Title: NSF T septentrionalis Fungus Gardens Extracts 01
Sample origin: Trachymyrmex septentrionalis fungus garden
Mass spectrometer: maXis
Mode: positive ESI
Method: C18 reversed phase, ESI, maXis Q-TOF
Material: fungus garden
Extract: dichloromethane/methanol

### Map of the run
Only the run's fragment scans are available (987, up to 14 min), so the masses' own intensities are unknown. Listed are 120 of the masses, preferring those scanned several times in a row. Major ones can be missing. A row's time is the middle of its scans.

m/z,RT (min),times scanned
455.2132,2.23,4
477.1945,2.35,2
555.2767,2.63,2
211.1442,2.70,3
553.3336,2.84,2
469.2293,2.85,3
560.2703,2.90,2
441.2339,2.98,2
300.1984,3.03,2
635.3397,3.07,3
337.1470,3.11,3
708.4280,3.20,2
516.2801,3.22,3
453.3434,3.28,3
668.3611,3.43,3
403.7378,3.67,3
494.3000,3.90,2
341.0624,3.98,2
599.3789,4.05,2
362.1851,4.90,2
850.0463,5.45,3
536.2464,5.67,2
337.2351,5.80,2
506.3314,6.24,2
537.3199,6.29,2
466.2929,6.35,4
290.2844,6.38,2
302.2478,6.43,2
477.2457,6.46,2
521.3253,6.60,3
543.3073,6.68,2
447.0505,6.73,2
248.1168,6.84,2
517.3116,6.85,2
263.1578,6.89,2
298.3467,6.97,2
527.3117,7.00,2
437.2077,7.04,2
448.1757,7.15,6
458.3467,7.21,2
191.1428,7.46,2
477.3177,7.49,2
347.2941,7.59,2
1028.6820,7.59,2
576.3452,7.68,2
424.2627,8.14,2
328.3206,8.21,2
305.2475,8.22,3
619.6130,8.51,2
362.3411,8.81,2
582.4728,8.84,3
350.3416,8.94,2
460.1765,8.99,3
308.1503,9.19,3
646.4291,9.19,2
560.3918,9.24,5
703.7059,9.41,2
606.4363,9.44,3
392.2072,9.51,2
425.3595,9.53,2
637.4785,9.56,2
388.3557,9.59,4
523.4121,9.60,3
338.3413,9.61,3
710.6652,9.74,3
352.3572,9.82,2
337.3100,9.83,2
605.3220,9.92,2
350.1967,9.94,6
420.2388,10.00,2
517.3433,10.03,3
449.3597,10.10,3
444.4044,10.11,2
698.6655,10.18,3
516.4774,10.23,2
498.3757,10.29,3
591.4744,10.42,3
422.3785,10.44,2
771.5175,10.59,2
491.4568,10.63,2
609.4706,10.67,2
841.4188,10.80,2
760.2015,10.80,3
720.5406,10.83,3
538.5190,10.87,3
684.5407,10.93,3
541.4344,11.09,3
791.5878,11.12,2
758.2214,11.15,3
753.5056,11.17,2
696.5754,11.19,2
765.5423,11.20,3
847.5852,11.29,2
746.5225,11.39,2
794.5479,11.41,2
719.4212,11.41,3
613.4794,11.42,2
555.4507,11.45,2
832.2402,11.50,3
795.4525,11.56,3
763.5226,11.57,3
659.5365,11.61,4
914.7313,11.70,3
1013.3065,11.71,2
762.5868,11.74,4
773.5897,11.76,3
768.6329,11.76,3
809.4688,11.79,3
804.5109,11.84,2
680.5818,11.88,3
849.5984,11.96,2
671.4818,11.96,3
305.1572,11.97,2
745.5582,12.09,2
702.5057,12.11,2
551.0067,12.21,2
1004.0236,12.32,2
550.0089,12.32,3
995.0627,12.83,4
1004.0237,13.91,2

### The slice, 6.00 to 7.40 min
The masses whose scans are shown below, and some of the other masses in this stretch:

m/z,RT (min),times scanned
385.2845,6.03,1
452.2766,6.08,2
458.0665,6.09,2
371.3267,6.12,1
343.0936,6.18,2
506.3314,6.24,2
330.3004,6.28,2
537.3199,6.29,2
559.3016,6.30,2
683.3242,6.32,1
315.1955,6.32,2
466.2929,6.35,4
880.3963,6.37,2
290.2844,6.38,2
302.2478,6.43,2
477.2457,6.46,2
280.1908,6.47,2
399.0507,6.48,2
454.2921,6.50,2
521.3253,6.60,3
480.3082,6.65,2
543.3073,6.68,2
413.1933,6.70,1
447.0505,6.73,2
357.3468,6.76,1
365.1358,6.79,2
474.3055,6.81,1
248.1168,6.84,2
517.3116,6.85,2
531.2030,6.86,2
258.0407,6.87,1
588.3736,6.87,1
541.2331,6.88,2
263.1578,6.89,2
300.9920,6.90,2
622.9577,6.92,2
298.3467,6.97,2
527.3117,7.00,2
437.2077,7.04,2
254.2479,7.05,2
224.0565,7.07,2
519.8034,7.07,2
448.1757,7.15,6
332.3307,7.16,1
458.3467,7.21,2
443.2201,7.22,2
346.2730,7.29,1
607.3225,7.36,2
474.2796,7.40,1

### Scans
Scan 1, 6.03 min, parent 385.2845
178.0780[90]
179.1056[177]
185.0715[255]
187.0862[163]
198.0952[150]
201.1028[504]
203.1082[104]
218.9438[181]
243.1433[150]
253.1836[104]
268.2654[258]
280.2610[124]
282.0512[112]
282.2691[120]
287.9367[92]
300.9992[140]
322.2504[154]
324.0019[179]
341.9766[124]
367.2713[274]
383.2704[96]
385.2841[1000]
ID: Best ion formula, uncertain: C24H37N2O2+.

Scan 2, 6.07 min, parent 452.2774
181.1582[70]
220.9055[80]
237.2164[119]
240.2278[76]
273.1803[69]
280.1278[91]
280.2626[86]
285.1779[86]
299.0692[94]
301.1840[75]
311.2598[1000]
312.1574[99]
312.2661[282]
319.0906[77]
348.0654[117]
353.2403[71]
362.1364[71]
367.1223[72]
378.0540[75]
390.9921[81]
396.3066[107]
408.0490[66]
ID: [M+H]+ of LPE 16:1, C21H42NO7P (rule-based lipid annotation).
Fragment ions: 181.1582 C12H21O+ | 280.2626 C18H34NO+ | 312.1574 C12H27NO6P+

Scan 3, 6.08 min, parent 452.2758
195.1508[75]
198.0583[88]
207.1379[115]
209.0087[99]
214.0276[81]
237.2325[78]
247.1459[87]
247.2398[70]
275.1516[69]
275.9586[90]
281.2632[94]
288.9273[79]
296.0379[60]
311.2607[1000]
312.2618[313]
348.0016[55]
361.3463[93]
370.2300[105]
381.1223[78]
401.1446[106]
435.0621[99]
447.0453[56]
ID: Best ion formula, uncertain: C21H43NO7P+.

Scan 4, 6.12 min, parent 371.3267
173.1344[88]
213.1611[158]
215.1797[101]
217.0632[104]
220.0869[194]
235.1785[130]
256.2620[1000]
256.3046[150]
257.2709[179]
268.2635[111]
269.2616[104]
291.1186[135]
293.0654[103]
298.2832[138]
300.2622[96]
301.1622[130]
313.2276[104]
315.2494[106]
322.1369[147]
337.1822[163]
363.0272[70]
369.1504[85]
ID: Best ion formula, uncertain: C21H43N2O3+. Much of the strong signal is not assigned to this ion.

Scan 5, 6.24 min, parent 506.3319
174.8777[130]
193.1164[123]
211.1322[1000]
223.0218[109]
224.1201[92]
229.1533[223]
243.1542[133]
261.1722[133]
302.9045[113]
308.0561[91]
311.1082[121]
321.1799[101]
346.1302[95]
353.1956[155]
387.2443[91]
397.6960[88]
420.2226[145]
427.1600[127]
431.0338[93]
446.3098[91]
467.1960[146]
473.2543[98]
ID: Best ion formula, uncertain: C25H48NO9+.

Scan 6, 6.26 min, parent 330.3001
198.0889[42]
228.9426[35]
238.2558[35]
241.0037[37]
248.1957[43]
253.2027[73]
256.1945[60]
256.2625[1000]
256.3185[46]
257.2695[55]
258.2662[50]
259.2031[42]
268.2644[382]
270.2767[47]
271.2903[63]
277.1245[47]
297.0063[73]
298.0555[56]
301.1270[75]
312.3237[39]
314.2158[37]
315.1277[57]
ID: Composition C19H40NO3+; not identified further. (p = 0.94).
Fragment ions: 256.2625 C16H34NO+ (loss of C3H6O2) | 268.2644 C17H34NO+ (loss of C2H6O2)

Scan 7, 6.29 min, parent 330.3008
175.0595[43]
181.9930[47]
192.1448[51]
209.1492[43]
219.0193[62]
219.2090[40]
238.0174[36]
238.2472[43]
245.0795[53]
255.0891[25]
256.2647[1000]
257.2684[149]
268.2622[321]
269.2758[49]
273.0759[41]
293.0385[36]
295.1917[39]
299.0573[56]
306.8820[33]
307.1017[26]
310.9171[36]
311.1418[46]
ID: Composition C19H40NO3+; not identified further. A better scan would help confirm this.

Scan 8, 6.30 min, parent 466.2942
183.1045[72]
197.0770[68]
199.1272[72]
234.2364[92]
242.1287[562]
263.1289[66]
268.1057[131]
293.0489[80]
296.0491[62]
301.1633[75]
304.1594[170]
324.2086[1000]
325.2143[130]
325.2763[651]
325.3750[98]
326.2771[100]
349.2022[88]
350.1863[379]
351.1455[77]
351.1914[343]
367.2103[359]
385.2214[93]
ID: Best ion formula, uncertain: C22H45NO7P+. A better scan would help confirm this.

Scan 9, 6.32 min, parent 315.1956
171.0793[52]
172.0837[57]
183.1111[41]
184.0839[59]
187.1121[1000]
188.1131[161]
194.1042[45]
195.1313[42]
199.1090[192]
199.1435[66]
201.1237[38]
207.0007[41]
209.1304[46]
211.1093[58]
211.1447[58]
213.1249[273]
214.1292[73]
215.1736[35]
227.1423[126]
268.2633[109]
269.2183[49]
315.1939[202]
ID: Ion C20H27O3+, likely [M+H]+ of C20H26O3; structure open. A better scan would help confirm this. (p = 0.81).
Candidates for C20H26O3 [M+H]+, with the chance of each: CC(C)c1ccc2c(c1)C(=O)CC1C(C)(C(=O)O)CCCC21C: 36% | 12-Oxograndiflorenic acid, C=C1CC23CCC4C(C)(C(=O)O)CCCC4(C)C2=CC(=O)C1C3: 3% | other: 61%
Fragment ions: 171.0793 C12H11O+ | 187.1121 C13H15O+ | 227.1423 C16H19O+ (loss of C4H8O2) | 315.1939 C20H27O3+ (precursor)

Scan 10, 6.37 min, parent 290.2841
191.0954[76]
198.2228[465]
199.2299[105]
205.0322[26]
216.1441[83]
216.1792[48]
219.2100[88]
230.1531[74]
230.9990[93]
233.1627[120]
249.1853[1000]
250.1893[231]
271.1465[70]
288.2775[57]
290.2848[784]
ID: Best ion formula, uncertain: C20H36N+.

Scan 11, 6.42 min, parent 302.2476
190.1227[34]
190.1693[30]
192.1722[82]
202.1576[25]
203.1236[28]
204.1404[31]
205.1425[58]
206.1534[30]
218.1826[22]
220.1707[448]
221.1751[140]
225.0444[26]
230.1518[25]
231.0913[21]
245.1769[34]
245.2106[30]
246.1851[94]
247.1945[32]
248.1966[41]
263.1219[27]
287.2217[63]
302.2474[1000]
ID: Composition C20H32NO+; not identified further. A better scan would help confirm this.

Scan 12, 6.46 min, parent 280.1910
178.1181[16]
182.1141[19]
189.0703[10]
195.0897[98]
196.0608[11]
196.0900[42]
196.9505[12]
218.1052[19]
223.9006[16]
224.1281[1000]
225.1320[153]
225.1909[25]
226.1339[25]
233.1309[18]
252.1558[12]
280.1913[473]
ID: Ion C16H26NO3+, likely [M+H]+ of C16H25NO3; structure open. A better scan would help confirm this. (p = 0.71).
Fragment ions: 224.1281 C12H18NO3+ (loss of C4H8) | 280.1913 C16H26NO3+ (precursor)

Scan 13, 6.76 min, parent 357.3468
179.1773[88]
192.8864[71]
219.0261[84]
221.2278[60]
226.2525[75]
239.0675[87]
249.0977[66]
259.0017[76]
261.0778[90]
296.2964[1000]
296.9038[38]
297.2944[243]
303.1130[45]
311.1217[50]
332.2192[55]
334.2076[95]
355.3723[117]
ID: Composition C21H45N2O2+; not identified further. A better scan would help confirm this.

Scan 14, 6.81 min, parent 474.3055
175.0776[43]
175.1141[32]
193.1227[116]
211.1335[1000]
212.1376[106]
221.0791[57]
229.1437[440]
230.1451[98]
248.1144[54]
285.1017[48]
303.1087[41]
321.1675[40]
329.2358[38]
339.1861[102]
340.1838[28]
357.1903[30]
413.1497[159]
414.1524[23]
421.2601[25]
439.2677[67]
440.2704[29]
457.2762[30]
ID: Ion C24H44NO8+, likely [M+NH4]+ of C24H40O8; structure open. (p = 0.94).
Candidates for C24H40O8 [M+NH4]+, with the chance of each: O=C1CCCCC(=O)OCCCCCCOC(=O)CCCCC(=O)OCCCCCCO1 (in silico): 12% | other: 88%
Fragment ions: 193.1227 C12H17O2+ | 211.1335 C12H19O3+ | 229.1437 C12H21O4+ | 439.2677 C24H39O7+ (loss of H2O + NH3)

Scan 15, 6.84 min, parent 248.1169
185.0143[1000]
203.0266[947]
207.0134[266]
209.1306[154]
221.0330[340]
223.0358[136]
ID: Best ion formula, uncertain: C10H19ClN3O2+. A better scan would help confirm this. Much of the strong signal is not assigned to this ion.

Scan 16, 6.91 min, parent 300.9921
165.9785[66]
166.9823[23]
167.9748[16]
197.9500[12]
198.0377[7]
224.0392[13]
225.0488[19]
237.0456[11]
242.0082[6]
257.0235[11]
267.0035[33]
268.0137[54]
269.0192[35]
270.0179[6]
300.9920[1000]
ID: Ion C14H9N2S3+, likely [M+H]+ of C14H8N2S3; structure open. (p = 0.98). Class: Benzothiazoles.
Candidates for C14H8N2S3 [M+H]+, with the chance of each: 1-isothiocyanato-4-(4-isothiocyanatophenyl)sulfanylbenzene, S=C=Nc1ccc(Sc2ccc(N=C=S)cc2)cc1: 4% | 2-(1,3-benzothiazol-2-ylsulfanyl)-1,3-benzothiazole, c1ccc2sc(Sc3nc4ccccc4s3)nc2c1: 3% | 1-isothiocyanato-2-(2-isothiocyanatophenyl)sulfanylbenzene, S=C=Nc1ccccc1Sc1ccccc1N=C=S: 3% | 3-(1,3-benzothiazol-2-yl)-1,3-benzothiazole-2-thione, S=c1sc2ccccc2n1-c1nc2ccccc2s1: 3% | 2-(4-isothiocyanatophenyl)sulfanyl-1,3-benzothiazole, S=C=Nc1ccc(Sc2nc3ccccc3s2)cc1: 3% | other: 84%
Fragment ions: 165.9785 C7H4NS2+ | 197.9500 C7H4NS3+ | 198.0377 C12H8NS+ | 224.0392 C13H8N2S+• | 225.0488 C13H9N2S+ (loss of CS2) | 242.0082 C13H8NS2+ (loss of CHNS) | 269.0192 C14H9N2S2+ (loss of S) | 300.9920 C14H9N2S3+ (precursor)

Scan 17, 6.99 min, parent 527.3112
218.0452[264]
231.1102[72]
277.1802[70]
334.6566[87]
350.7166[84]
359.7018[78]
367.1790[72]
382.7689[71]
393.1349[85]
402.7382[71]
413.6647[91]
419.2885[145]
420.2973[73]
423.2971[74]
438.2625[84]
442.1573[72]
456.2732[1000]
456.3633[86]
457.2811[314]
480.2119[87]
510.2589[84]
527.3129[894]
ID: Tentative formulas, best first: C30H43N2O6+, score 0.16.

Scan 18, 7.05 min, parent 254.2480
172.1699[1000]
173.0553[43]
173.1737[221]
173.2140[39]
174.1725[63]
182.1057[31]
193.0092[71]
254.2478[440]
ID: Composition C16H32NO+; not identified further. (p = 0.98).
Candidates for C16H31NO [M+H]+, with the chance of each: N-cyclohexyldecanamide, CCCCCCCCCC(=O)NC1CCCCC1: 20% | other: 80%
Fragment ions: 172.1699 C10H22NO+ (loss of C6H10) | 254.2478 C16H32NO+ (precursor)

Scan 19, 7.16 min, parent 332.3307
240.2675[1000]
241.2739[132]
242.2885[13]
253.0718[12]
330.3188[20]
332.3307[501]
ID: Benzyl-dimethyl-tetradecylammonium, CCCCCCCCCCCCCC[N+](C)(C)Cc1ccccc1 or a close isomer (C23H42N, [M]+). (p = 0.97). Class: Benzene and substituted derivatives.
Fragment ions: 240.2675 C16H34N+ (loss of C7H8) | 332.3307 C23H42N+ (precursor)

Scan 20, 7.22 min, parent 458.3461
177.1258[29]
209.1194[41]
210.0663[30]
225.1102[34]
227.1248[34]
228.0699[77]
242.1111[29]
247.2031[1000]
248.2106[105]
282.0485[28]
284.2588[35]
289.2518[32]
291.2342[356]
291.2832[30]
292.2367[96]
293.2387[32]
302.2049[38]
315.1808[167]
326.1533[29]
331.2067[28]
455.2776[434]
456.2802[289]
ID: Ion C25H48NO6+, likely [M+NH4]+ of C25H44O6; structure open. Much of the strong signal is not assigned to this ion.

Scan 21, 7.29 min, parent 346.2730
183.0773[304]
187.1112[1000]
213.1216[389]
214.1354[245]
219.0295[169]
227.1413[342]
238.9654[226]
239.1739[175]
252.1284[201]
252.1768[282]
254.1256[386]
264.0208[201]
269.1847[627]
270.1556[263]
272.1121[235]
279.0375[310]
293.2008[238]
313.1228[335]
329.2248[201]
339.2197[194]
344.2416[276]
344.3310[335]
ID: Best ion formula, uncertain: C22H36NO2+.

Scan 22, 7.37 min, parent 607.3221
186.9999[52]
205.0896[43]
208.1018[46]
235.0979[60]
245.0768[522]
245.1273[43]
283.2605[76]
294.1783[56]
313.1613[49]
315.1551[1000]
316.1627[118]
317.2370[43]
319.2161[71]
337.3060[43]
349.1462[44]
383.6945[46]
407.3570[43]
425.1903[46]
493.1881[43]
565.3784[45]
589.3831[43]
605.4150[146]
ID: Best ion formula, uncertain: C34H48NaO8+. A better scan would help confirm this. (p = 0.77).
Fragment ions: 313.1613 C14H26NaO6+ | 315.1551 C17H24NaO4+ | 316.1627 C17H25NaO4+•

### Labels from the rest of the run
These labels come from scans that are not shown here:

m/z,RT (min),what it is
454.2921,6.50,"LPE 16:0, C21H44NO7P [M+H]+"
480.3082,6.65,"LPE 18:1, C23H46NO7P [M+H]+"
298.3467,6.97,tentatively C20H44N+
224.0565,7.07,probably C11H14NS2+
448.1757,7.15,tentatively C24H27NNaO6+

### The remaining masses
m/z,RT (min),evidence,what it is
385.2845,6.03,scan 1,tentatively C24H37N2O2+
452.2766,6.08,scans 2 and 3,"LPE 16:1, C21H42NO7P [M+H]+"
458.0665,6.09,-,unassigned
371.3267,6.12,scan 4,tentatively C21H43N2O3+ (the spectrum may be mixed)
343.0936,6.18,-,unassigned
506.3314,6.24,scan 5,tentatively C25H48NO9+
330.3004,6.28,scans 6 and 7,C19H40NO3+
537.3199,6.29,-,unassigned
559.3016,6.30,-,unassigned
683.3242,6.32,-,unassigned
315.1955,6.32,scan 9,probably C20H26O3 [M+H]+
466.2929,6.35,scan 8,tentatively C22H45NO7P+
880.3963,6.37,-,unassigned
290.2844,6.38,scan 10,tentatively C20H36N+
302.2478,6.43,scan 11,probably C20H32NO+
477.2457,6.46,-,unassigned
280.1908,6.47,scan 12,probably C16H25NO3 [M+H]+
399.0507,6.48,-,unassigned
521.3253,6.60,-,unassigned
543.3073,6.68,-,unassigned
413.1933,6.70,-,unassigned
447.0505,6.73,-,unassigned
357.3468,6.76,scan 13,probably C21H45N2O2+
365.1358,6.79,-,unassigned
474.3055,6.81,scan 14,probably C24H40O8 [M+NH4]+
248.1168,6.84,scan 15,tentatively C10H19ClN3O2+ (the spectrum may be mixed)
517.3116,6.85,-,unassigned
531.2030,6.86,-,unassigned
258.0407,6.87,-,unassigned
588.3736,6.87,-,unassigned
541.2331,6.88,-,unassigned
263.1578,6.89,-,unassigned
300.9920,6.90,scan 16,probably C14H8N2S3 [M+H]+
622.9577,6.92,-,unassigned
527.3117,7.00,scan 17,unassigned
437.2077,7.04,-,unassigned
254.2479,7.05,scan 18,C16H32NO+
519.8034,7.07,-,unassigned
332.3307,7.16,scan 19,"Benzyl-dimethyl-tetradecylammonium or an isomer, C23H42N [M]+, usually a lab contaminant"
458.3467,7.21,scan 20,probably C25H44O6 [M+NH4]+ (the spectrum may be mixed)
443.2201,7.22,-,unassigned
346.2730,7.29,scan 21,tentatively C22H36NO2+
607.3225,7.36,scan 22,tentatively C34H48NaO8+
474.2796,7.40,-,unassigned